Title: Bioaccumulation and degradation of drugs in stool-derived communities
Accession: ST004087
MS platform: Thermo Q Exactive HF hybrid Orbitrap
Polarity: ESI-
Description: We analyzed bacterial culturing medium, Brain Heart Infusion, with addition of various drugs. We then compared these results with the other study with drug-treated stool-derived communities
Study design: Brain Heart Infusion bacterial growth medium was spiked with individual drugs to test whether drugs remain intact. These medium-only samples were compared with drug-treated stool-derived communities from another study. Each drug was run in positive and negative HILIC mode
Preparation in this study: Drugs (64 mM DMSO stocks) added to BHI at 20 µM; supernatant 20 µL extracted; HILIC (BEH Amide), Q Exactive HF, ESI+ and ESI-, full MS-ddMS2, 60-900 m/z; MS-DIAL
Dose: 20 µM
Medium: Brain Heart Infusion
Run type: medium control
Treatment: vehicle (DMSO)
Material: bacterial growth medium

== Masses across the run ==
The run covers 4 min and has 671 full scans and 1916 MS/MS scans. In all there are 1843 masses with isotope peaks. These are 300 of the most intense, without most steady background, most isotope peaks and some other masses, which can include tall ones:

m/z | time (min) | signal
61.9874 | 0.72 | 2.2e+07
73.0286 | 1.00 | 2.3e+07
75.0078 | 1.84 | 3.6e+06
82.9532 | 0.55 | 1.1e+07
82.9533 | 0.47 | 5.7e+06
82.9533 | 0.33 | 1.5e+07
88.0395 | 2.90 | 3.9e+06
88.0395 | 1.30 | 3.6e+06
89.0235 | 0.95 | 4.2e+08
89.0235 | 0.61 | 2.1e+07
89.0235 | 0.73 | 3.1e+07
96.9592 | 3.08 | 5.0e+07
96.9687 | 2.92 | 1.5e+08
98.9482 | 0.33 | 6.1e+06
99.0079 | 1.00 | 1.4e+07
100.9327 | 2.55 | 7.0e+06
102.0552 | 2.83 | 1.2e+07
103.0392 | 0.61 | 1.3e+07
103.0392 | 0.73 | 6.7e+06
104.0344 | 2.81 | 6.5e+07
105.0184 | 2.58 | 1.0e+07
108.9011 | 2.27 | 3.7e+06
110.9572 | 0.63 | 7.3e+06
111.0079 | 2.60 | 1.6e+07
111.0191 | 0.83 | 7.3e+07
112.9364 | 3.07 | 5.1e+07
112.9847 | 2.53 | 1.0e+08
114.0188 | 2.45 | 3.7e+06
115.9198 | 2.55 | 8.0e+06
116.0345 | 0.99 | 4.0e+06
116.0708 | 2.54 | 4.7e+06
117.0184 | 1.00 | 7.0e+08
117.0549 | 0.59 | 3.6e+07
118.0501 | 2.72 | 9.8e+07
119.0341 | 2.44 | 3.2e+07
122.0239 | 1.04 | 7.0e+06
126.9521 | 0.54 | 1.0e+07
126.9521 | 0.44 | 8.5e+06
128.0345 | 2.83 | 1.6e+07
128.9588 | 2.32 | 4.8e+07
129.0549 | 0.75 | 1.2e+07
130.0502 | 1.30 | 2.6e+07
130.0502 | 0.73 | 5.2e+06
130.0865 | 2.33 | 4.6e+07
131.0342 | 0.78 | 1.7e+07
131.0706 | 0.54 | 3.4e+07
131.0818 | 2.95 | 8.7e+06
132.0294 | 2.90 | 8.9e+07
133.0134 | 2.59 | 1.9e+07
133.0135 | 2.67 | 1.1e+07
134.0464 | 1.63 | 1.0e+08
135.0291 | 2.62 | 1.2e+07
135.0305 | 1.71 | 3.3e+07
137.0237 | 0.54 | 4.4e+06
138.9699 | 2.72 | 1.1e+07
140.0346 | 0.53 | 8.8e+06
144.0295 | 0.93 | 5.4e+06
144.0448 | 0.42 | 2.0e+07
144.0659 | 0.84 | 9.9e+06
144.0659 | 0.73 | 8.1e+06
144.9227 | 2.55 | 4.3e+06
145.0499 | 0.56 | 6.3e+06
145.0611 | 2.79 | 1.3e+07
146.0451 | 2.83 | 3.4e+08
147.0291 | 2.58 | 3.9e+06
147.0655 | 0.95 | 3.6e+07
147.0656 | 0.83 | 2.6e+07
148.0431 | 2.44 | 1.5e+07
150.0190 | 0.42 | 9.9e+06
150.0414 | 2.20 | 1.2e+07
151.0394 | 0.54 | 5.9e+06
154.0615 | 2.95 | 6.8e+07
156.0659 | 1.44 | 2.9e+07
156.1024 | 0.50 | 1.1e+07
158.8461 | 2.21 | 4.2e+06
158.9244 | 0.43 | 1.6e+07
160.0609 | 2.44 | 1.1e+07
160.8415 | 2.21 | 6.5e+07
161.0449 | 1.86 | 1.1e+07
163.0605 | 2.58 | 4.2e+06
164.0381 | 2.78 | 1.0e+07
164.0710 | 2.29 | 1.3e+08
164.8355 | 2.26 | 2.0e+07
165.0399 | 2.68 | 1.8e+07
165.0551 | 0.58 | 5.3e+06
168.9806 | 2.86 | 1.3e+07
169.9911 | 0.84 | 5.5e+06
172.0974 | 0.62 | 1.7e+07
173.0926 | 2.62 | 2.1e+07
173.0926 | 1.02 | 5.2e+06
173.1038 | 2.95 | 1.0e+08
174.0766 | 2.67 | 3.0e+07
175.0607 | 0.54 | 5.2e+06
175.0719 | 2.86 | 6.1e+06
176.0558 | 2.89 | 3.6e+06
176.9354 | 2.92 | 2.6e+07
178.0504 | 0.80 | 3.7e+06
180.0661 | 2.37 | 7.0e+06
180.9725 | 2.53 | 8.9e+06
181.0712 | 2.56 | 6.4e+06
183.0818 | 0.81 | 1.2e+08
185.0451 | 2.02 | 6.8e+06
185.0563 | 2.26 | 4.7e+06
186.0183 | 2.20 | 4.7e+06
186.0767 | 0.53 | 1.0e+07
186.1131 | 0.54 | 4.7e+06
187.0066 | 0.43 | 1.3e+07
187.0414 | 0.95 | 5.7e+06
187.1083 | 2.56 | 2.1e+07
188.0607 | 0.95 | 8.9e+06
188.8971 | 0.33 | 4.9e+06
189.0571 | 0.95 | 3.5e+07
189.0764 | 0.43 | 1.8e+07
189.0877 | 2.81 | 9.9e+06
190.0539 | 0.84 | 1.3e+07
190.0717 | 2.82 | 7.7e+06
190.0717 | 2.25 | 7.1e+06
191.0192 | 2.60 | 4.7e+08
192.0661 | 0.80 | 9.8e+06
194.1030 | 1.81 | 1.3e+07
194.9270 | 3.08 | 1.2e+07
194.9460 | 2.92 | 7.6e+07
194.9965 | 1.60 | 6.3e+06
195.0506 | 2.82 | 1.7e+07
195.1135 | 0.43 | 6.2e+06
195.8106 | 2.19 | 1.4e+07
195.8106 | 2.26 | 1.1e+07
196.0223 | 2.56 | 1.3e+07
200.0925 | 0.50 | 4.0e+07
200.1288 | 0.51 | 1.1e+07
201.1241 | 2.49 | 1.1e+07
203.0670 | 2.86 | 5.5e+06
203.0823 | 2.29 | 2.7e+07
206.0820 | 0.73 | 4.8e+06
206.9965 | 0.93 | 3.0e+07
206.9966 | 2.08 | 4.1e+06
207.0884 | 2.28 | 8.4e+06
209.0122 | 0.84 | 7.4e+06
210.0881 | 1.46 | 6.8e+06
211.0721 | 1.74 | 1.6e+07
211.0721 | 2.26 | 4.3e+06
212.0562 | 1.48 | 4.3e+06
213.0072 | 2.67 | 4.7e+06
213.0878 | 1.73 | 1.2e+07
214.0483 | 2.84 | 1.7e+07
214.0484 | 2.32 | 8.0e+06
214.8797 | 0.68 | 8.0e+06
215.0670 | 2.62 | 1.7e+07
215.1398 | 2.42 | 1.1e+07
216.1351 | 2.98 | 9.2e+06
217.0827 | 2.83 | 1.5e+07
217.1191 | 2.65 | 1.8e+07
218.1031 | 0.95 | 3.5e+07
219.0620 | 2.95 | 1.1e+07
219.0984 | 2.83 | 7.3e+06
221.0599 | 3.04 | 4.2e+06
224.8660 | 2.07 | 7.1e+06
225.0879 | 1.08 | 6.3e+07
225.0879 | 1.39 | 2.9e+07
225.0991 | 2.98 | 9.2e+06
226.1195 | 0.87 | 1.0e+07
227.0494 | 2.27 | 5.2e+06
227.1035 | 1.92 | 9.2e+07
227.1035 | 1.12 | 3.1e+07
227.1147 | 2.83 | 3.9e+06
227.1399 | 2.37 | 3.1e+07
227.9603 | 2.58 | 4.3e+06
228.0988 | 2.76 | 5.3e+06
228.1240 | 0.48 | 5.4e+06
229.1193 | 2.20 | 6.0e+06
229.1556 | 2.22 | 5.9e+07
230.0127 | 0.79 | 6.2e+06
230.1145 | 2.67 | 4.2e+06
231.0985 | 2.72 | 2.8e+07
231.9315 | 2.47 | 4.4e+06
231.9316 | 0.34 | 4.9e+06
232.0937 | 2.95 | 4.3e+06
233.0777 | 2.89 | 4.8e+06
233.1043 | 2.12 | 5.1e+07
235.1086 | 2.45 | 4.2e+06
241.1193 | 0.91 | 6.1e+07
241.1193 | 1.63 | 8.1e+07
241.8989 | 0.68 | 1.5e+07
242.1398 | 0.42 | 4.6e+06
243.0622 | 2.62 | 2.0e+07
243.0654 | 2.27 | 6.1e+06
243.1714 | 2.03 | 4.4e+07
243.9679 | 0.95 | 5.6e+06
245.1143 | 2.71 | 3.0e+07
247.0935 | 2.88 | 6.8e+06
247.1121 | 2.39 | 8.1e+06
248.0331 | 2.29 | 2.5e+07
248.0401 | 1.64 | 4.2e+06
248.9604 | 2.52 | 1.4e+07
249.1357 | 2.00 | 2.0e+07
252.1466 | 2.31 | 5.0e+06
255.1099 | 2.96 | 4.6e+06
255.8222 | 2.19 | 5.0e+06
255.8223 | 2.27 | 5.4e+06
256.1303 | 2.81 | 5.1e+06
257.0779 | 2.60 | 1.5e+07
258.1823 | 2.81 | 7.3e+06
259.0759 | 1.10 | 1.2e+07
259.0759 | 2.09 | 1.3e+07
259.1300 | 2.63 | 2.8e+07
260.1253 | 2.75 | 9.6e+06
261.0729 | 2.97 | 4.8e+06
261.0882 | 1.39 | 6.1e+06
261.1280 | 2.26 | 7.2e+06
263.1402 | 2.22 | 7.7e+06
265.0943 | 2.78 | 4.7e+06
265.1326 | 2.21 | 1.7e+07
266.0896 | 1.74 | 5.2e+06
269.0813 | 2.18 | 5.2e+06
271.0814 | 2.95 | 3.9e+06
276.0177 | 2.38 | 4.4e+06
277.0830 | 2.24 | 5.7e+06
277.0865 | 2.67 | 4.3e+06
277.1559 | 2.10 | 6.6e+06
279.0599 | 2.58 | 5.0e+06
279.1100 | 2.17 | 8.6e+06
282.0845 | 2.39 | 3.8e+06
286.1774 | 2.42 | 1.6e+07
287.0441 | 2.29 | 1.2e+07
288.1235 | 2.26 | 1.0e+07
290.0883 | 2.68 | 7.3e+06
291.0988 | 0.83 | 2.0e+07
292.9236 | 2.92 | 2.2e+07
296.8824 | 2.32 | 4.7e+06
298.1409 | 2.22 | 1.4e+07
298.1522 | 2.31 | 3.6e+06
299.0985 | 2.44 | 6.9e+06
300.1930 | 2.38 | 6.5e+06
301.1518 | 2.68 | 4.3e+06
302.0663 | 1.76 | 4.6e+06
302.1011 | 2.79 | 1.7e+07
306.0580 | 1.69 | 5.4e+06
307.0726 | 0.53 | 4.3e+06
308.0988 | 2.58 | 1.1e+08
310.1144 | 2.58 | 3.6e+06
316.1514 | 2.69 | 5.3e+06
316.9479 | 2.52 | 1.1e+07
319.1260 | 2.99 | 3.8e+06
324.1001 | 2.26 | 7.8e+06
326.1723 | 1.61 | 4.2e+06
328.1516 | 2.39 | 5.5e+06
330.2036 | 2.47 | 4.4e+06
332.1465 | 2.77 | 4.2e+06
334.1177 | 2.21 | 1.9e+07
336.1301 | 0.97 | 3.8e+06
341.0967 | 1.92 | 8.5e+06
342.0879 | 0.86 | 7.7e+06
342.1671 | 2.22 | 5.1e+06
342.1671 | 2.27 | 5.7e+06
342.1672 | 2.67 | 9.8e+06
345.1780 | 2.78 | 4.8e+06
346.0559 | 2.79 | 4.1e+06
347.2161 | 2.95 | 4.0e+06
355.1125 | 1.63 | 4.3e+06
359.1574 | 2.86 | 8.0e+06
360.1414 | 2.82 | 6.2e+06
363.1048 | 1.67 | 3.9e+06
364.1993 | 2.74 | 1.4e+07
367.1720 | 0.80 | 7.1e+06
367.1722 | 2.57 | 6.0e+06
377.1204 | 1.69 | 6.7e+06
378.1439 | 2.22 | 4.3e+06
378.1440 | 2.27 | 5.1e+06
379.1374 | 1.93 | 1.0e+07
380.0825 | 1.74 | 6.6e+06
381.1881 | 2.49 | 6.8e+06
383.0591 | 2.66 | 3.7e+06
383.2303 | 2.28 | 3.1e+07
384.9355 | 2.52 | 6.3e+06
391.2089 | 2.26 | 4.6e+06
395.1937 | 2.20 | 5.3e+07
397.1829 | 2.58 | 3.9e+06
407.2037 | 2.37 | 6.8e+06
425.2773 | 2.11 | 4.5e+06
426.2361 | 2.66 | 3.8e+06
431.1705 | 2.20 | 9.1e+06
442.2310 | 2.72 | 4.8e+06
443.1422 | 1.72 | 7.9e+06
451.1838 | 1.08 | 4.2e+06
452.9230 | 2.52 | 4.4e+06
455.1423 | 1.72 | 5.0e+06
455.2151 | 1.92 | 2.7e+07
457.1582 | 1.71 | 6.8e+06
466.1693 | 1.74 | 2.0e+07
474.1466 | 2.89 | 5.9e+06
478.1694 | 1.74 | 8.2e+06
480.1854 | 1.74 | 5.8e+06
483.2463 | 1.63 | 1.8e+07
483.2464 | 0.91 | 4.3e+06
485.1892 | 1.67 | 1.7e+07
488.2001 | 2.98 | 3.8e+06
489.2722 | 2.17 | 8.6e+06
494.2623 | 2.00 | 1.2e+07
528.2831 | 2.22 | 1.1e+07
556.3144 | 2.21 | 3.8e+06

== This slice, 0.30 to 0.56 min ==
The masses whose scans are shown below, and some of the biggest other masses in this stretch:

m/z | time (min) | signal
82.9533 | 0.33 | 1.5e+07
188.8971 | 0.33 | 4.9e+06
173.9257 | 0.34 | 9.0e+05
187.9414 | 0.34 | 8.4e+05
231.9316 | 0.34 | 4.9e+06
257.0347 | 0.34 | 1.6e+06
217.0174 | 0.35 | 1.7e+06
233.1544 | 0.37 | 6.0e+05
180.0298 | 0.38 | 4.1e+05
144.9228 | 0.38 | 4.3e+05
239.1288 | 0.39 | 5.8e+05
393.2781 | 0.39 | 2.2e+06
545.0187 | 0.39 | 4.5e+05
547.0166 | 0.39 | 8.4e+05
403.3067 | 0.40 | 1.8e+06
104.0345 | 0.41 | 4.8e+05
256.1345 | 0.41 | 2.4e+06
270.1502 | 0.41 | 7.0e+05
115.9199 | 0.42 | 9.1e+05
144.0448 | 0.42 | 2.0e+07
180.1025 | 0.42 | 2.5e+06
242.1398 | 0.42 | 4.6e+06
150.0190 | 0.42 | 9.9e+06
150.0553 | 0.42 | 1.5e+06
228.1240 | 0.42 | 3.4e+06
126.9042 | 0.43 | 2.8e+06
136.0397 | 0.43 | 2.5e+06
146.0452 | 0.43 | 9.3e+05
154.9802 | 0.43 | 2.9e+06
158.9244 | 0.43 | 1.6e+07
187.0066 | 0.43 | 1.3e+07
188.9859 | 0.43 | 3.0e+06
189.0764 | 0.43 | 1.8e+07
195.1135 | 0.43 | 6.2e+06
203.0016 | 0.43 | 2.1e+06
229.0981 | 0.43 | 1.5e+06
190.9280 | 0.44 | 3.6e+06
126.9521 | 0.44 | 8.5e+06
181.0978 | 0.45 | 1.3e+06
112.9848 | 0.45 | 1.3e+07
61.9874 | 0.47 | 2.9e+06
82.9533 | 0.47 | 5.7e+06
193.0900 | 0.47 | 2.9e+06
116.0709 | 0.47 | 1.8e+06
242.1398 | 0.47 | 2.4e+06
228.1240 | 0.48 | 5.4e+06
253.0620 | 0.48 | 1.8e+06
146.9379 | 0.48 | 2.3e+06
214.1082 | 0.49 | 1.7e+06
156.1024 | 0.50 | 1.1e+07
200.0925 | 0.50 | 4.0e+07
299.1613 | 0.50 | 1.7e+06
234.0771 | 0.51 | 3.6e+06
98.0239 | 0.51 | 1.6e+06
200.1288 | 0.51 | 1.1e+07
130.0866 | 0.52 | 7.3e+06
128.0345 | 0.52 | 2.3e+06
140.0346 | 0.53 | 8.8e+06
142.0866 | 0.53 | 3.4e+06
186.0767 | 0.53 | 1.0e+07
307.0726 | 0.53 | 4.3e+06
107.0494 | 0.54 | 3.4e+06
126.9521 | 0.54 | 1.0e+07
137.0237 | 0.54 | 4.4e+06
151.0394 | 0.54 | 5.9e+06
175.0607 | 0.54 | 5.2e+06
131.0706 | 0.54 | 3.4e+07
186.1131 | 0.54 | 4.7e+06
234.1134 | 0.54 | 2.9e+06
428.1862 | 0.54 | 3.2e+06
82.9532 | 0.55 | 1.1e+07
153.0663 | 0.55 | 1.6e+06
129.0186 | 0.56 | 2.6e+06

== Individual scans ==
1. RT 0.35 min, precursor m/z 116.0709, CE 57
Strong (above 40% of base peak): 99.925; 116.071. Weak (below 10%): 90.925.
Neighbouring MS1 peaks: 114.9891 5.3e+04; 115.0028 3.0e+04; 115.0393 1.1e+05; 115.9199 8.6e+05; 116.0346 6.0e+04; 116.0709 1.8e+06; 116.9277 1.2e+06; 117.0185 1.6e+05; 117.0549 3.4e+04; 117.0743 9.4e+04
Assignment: Ion formula C5H10NO2-; adduct and structure open. This scan alone may not settle the call.

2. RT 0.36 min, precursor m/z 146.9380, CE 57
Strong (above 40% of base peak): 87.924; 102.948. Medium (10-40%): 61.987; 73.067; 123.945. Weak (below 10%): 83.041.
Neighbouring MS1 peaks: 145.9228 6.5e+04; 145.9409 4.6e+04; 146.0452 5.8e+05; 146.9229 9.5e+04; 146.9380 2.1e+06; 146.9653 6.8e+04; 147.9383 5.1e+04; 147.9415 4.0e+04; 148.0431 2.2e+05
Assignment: Reads as inorganic or metal-containing ion. (p = 0.80)

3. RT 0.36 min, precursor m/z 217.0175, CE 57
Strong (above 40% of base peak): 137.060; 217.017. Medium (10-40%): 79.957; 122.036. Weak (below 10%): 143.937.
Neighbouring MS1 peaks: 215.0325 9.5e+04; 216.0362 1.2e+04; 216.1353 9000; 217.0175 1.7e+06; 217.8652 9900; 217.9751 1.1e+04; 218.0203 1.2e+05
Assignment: Ion C8H9O5S-, likely [M-H]- of C8H10O5S; structure open. (p = 0.87). Likely class: Organic sulfuric acids and derivatives.
Peak assignments: 137.060 C8H9O2- (SO3 lost); 217.017 C8H9O5S- precursor
Possible structures for C8H10O5S [M-H]- (probability): 39% 2-methoxy-4-methylphenol sulfate, COc1cc(C)ccc1OS(=O)(=O)O; 61% not listed

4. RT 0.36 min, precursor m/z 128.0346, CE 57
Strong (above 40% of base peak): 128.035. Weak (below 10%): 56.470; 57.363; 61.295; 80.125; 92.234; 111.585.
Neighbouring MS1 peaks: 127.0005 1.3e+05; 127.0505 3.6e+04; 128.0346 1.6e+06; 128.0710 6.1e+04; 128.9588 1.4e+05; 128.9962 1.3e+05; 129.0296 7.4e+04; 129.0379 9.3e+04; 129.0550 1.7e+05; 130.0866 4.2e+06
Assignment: Ion formula C5H6NO3-; adduct and structure open. This scan alone may not settle the call.

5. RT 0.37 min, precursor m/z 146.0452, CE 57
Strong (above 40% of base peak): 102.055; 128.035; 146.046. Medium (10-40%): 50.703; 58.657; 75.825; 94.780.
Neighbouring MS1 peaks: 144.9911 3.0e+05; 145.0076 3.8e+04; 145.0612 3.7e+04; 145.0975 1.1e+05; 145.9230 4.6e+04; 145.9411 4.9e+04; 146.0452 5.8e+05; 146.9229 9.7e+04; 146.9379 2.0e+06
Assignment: [M-H]- of C5H9NO4; probably glutamic acid, NC(CCC(=O)O)C(=O)O or a near isomer. (p = 0.85).
Peak assignments: 102.055 C4H8NO2- (CO2 lost); 128.035 C5H6NO3- (H2O lost); 146.046 C5H8NO4- precursor
Possible structures for C5H9NO4 [M-H]- (probability): 48% glutamic acid, NC(CCC(=O)O)C(=O)O; 52% not listed

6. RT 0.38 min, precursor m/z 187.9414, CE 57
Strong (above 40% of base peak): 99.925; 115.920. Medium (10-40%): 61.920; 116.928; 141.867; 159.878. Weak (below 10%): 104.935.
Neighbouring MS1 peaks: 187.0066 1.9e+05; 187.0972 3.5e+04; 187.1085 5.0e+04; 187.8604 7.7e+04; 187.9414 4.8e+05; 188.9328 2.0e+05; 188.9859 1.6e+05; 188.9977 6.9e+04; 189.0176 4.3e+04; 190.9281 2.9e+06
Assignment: Reads as inorganic or metal-containing ion. (p = 0.80)

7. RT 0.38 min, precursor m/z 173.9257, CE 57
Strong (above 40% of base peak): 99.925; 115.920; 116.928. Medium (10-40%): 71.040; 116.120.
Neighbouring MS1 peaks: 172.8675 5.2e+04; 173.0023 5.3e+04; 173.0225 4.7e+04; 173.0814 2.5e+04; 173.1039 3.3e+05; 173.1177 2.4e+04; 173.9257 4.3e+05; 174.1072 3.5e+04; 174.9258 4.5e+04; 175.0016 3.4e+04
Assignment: Reads as metal adduct ion. (p = 0.86)

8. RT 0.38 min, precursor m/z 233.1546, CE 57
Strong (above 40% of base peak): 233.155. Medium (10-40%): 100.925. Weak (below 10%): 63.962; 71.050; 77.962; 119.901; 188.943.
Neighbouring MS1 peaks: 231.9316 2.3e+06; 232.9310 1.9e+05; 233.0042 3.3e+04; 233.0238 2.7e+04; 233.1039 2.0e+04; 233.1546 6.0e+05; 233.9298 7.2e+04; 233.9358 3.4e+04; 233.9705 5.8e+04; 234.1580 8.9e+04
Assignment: Reads as inorganic or metal-containing ion. (p = 0.80)

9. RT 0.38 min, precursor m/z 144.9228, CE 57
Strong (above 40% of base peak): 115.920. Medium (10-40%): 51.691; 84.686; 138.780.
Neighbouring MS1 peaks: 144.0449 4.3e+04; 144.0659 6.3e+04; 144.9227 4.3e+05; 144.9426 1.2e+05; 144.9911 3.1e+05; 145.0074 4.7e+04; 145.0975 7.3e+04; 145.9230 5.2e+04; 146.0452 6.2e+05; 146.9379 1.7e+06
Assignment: Reads as inorganic or metal-containing ion. This scan alone may not settle the call. (p = 0.78) The spectrum may be mixed.

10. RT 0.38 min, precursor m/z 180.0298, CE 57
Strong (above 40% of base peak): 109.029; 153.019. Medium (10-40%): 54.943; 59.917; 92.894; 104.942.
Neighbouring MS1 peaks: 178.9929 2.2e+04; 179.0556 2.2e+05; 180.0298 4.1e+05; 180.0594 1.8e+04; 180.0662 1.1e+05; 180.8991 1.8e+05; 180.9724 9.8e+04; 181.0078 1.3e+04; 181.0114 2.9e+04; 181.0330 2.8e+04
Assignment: Best ion formula, uncertain: C8H6NO4-. (p = 0.87).
Peak assignments: 109.029 C6H5O2- (C2HNO2 lost); 153.019 C7H5O4- (HCN lost)

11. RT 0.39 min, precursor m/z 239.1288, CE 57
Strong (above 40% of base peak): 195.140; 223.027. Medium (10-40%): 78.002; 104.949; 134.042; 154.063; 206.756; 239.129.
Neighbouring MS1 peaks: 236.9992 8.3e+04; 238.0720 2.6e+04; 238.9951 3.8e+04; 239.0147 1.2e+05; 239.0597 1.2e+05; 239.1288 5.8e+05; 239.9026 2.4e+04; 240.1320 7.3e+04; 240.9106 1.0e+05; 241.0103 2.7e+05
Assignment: Ion formula C13H19O4-; adduct and structure open. This scan alone may not settle the call.

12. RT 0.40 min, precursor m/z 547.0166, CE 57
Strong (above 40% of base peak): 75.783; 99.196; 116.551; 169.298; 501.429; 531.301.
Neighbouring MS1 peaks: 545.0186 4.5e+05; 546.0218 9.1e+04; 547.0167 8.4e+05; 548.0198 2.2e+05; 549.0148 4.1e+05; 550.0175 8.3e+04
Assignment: Best ion formula, uncertain: C20H19O14S2-. Another ion of the same compound would help confirm this. Some main peaks are unassigned, so the spectrum may be mixed.

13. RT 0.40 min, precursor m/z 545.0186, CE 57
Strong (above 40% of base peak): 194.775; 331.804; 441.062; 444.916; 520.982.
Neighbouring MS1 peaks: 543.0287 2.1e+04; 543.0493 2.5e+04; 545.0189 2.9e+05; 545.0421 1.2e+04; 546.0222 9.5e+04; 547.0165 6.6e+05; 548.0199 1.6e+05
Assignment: Reads as inorganic or metal-containing ion. (p = 0.65)

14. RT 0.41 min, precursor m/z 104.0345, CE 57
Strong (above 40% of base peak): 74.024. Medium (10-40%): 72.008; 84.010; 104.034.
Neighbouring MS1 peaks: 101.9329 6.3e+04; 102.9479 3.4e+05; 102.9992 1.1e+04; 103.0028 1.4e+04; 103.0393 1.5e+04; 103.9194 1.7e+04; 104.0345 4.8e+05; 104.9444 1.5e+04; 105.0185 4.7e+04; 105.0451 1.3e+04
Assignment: Ion C3H6NO3-, likely [M-H]- of C3H7NO3; structure open. (p = 0.77).
Peak assignments: 72.008 C2H2NO2- (CH4O lost); 74.024 C2H4NO2- (CH2O lost); 104.034 C3H6NO3- precursor
Possible structures for C3H7NO3 [M-H]- (probability): 16% SERINE, NC(CO)C(=O)O; 84% not listed

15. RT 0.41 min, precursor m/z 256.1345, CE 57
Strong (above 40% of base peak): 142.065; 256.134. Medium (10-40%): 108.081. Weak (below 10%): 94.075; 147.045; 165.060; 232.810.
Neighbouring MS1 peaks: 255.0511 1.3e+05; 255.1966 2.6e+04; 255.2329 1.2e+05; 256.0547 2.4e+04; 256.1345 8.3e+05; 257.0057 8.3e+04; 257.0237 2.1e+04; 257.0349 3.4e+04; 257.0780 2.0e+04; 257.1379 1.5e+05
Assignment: Best ion formula, uncertain: C16H18NO2-. (p = 0.76).
Peak assignments: 108.081 C7H10N-; 142.065 C10H8N-; 147.045 C9H7O2-; 256.134 C16H18NO2- precursor

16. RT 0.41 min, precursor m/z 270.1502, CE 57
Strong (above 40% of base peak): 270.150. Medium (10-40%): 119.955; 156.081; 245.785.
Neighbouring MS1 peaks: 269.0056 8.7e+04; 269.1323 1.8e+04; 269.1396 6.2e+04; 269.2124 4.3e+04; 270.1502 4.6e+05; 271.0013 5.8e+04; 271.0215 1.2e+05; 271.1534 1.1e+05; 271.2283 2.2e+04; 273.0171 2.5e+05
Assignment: Best ion formula, uncertain: C17H20NO2-. This scan alone may not settle the call. (p = 0.83).
Peak assignments: 156.081 C11H10N-; 270.150 C17H20NO2- precursor

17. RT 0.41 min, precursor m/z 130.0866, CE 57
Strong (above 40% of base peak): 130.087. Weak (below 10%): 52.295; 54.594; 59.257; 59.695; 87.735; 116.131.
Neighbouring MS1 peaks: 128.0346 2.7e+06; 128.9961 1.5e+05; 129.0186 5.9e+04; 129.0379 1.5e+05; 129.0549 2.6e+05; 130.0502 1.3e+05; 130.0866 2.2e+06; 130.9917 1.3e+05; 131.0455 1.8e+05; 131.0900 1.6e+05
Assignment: Best ion formula, uncertain: C6H12NO2-. This scan alone may not settle the call.

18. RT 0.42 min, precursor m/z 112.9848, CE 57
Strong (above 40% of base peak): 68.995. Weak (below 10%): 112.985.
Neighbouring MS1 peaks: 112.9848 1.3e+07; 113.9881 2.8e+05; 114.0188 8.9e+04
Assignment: [M-H]- of C2HF3O2, probably Trifluoroacetic acid, O=C(O)C(F)(F)F. This scan alone may not settle the call. (p = 0.77).
Peak assignments: 68.995 CF3- (CO2 lost); 112.985 C2F3O2- precursor
Possible structures for C2HF3O2 [M-H]- (probability): 77% Trifluoroacetic acid, O=C(O)C(F)(F)F; 23% not listed

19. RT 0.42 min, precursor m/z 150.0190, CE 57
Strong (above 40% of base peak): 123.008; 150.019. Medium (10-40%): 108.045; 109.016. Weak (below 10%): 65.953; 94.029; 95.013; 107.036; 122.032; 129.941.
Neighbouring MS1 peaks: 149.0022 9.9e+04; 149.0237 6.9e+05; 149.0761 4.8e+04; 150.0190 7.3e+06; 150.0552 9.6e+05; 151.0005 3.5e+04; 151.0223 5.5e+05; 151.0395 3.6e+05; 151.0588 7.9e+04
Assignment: Best ion formula, uncertain: C7H4NO3-. (p = 0.52).
Peak assignments: 94.029 C5H4NO- (C2O2 lost); 95.013 C5H3O2- (C2HNO lost); 150.019 C7H4NO3- precursor
Possible structures for C7H5NO3 [M-H]- (probability): 7% N-(3,6-dioxocyclohexa-1,4-dien-1-yl)formamide, O=CNC1=CC(=O)C=CC1=O; 6% 1,3-benzoxazole-4,7-diol, Oc1ccc(O)c2ocnc12; 5% O=CNC1=CC(=O)C(=O)C=C1 (in silico); 3% 1,3-benzoxazole-6,7-diol, Oc1ccc2ncoc2c1O; 79% not listed

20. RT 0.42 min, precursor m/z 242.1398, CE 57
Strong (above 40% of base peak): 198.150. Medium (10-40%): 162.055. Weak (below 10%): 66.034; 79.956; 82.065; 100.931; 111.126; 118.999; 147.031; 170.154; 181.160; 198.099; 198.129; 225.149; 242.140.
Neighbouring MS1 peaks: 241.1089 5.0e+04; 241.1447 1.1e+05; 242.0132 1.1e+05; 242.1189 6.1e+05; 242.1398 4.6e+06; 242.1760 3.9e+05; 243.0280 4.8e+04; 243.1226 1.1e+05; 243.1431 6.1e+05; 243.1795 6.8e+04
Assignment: Best ion formula, uncertain: C12H20NO4-. (p = 0.56).
Peak assignments: 162.055 C9H8NO2-; 170.154 C10H20NO- (C2O3 lost); 198.150 C11H20NO2- (CO2 lost); 242.140 C12H20NO4- precursor

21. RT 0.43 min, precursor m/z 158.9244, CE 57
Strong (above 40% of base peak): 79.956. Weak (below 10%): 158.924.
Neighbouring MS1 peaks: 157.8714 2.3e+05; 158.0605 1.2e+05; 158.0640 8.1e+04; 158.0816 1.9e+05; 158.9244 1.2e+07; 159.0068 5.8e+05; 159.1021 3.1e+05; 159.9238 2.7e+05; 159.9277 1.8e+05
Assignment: [M-H]- of CH4O3S3, probably (sulfodisulfanyl)methane, CSSS(=O)(=O)O. This scan alone may not settle the call. (p = 0.73).
Possible structures for CH4O3S3 [M-H]- (probability): 73% (sulfodisulfanyl)methane, CSSS(=O)(=O)O; 27% not listed

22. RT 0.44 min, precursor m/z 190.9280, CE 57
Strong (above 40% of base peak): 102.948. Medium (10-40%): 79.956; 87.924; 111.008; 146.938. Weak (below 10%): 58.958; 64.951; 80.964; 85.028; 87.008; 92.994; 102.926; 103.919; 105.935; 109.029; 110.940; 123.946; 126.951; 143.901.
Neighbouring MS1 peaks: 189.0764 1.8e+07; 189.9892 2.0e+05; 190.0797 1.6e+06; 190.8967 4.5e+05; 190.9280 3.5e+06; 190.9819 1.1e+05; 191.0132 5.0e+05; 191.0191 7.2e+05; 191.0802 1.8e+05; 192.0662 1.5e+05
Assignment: Reads as inorganic or metal-containing ion. (p = 0.80)

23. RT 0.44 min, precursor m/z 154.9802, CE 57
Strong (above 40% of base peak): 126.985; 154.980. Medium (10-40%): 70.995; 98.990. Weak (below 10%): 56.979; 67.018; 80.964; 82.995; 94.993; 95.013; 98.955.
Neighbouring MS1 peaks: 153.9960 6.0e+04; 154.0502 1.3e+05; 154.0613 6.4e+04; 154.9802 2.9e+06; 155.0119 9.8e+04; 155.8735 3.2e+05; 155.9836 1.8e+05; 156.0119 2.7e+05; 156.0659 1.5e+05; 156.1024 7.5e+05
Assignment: Ion C6H3O3S-, likely [M-H]- of C6H4O3S; structure open. (p = 0.76).
Peak assignments: 56.979 C2HS- (C4H2O3 lost); 67.018 C4H3O- (C2O2S lost); 70.995 C3H3S- (C3O3 lost); 82.995 C4H3S- (C2O3 lost); 95.013 C5H3O2- (COS lost); 98.990 C4H3OS- (C2O2 lost); 126.985 C5H3O2S- (CO lost); 154.980 C6H3O3S- precursor
Possible structures for C6H4O3S [M-H]- (probability): 19% 2-hydroxy-6-sulfanylcyclohexa-2,5-diene-1,4-dione, O=C1C=C(O)C(=O)C(S)=C1; 19% 2-hydroxy-3-sulfanylcyclohexa-2,5-diene-1,4-dione, O=C1C=CC(=O)C(S)=C1O; 4% thieno[3,2-b]furan-2,5-diol, Oc1cc2sc(O)cc2o1; 58% not listed

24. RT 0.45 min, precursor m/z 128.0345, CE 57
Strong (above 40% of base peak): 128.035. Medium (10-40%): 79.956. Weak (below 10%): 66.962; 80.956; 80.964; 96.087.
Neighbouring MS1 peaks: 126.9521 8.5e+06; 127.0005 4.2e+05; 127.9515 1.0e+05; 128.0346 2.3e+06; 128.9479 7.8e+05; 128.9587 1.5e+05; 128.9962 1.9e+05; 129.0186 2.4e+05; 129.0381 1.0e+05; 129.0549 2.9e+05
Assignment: Best ion formula, uncertain: C5H6NO3-.

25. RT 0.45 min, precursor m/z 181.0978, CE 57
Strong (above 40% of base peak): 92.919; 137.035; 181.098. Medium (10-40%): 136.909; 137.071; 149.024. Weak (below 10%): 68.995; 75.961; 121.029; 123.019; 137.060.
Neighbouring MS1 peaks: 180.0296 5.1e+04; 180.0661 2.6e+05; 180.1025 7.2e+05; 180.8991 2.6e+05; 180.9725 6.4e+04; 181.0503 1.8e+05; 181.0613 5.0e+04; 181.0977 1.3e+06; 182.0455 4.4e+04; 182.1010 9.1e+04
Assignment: Ion C9H13N2O2-, likely [M-H]- of C9H14N2O2; structure open. (p = 0.75).
Peak assignments: 121.029 C7H5O2- (C2H8N2 lost); 123.019 C5H3N2O2- (C4H10 lost); 137.035 C6H5N2O2- (C3H8 lost); 137.060 C8H9O2- (CH4N2 lost); 137.071 C7H9N2O- (C2H4O lost); 181.098 C9H13N2O2- precursor
Possible structures for C9H14N2O2 [M-H]- (probability): 26% 5-pentan-2-yl-1H-pyrimidine-2,4-dione, CCCC(C)c1c[nH]c(=O)[nH]c1=O; 7% CCC1(CC)C(=O)NC(=O)N=C1C (in silico); 5% 6-methyl-5-(2-methylpropyl)-1H-pyrimidine-2,4-dione, Cc1[nH]c(=O)[nH]c(=O)c1CC(C)C; 3% 5,5-diethyl-2-methyl-1H-pyrimidine-4,6-dione, CCC1(CC)C(=O)N=C(C)NC1=O; 59% not listed

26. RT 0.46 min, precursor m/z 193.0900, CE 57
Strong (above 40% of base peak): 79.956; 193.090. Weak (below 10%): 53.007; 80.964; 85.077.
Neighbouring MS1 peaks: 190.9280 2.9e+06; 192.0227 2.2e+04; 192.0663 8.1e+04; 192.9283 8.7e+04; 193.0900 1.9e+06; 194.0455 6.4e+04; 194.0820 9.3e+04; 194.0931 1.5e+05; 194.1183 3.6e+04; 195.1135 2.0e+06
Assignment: Ion C8H17O3S-, likely [M-H]- of C8H18O3S; structure open. (p = 0.78).
Possible structures for C8H18O3S [M-H]- (probability): 21% octane-1-sulfonic acid, CCCCCCCCS(=O)(=O)O; 3% 5-methylheptane-1-sulfonic acid, CCC(C)CCCCS(=O)(=O)O; 76% not listed

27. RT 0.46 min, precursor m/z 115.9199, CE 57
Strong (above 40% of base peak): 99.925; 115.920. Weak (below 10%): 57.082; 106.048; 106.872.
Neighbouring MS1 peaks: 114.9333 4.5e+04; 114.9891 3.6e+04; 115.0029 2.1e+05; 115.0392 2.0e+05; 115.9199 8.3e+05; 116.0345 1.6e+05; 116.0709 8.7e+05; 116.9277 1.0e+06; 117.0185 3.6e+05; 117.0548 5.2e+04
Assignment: Reads as inorganic or metal-containing ion. (p = 0.65) The spectrum may be mixed.

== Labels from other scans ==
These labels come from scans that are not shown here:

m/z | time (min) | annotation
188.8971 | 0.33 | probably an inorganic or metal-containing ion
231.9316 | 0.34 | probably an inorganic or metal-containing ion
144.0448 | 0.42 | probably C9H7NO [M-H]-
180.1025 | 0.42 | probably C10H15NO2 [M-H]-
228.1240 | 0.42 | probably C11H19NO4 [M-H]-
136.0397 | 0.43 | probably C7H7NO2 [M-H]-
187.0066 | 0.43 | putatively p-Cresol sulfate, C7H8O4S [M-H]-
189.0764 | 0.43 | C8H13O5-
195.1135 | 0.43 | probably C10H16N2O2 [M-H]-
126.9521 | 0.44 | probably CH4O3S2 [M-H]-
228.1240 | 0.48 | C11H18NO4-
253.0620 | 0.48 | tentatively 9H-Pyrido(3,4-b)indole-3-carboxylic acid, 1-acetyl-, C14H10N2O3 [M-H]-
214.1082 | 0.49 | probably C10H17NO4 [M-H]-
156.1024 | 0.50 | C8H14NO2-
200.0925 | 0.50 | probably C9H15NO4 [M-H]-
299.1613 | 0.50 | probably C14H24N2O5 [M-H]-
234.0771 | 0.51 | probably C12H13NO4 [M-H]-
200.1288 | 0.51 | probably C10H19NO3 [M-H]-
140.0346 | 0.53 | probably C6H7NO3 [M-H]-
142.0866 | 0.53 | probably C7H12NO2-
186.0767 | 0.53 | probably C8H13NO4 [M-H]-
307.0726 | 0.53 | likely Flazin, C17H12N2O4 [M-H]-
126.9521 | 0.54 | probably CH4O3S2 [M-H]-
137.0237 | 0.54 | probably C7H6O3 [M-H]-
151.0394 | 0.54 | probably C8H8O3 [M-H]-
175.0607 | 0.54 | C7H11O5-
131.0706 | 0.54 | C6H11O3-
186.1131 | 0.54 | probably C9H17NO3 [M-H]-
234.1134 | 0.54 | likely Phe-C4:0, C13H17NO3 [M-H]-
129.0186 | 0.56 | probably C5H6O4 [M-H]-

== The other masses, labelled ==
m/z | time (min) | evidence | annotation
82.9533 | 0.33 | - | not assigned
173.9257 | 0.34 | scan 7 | probably a metal adduct ion
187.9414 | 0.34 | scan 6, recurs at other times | probably an inorganic or metal-containing ion (perhaps background, or a peak's tail)
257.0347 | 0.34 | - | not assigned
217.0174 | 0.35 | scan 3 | probably C8H10O5S [M-H]-
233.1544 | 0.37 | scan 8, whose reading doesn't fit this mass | not assigned
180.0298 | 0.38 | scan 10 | tentatively C8H6NO4-
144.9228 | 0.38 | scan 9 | probably an inorganic or metal-containing ion
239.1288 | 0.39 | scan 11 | probably C13H19O4-
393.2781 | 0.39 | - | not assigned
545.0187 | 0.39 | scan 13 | probably an inorganic or metal-containing ion
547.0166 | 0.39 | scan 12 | tentatively C20H19O14S2- (the spectrum may be mixed)
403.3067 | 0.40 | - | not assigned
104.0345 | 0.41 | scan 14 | probably C3H7NO3 [M-H]-
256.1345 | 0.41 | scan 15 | tentatively C16H18NO2-
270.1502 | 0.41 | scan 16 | tentatively C17H20NO2-
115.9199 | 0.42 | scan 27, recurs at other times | probably an inorganic or metal-containing ion (perhaps background, or a peak's tail)
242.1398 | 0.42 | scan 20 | tentatively C12H20NO4-
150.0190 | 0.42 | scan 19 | tentatively C7H4NO3-
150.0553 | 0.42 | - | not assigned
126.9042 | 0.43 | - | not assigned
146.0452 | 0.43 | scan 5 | likely glutamic acid or an isomer, C5H9NO4 [M-H]-
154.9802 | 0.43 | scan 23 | probably C6H4O3S [M-H]-
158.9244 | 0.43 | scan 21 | likely (sulfodisulfanyl)methane, CH4O3S3 [M-H]-
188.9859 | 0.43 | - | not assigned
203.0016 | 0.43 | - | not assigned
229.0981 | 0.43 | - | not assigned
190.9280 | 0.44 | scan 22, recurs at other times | probably an inorganic or metal-containing ion (perhaps background, or a peak's tail)
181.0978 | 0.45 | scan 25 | probably C9H14N2O2 [M-H]-
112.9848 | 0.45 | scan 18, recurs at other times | likely Trifluoroacetic acid, C2HF3O2 [M-H]-, usually a lab contaminant (perhaps background, or a peak's tail)
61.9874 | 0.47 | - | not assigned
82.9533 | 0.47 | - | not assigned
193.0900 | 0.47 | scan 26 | probably C8H18O3S [M-H]-
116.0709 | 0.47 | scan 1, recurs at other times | probably C5H10NO2- (perhaps background, or a peak's tail)
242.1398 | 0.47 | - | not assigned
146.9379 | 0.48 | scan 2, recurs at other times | probably an inorganic or metal-containing ion (perhaps background, or a peak's tail)
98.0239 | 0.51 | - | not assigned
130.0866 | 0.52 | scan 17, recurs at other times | tentatively C6H12NO2- (perhaps background, or a peak's tail)
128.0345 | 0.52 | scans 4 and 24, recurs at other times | probably C5H6NO3- (perhaps background, or a peak's tail)
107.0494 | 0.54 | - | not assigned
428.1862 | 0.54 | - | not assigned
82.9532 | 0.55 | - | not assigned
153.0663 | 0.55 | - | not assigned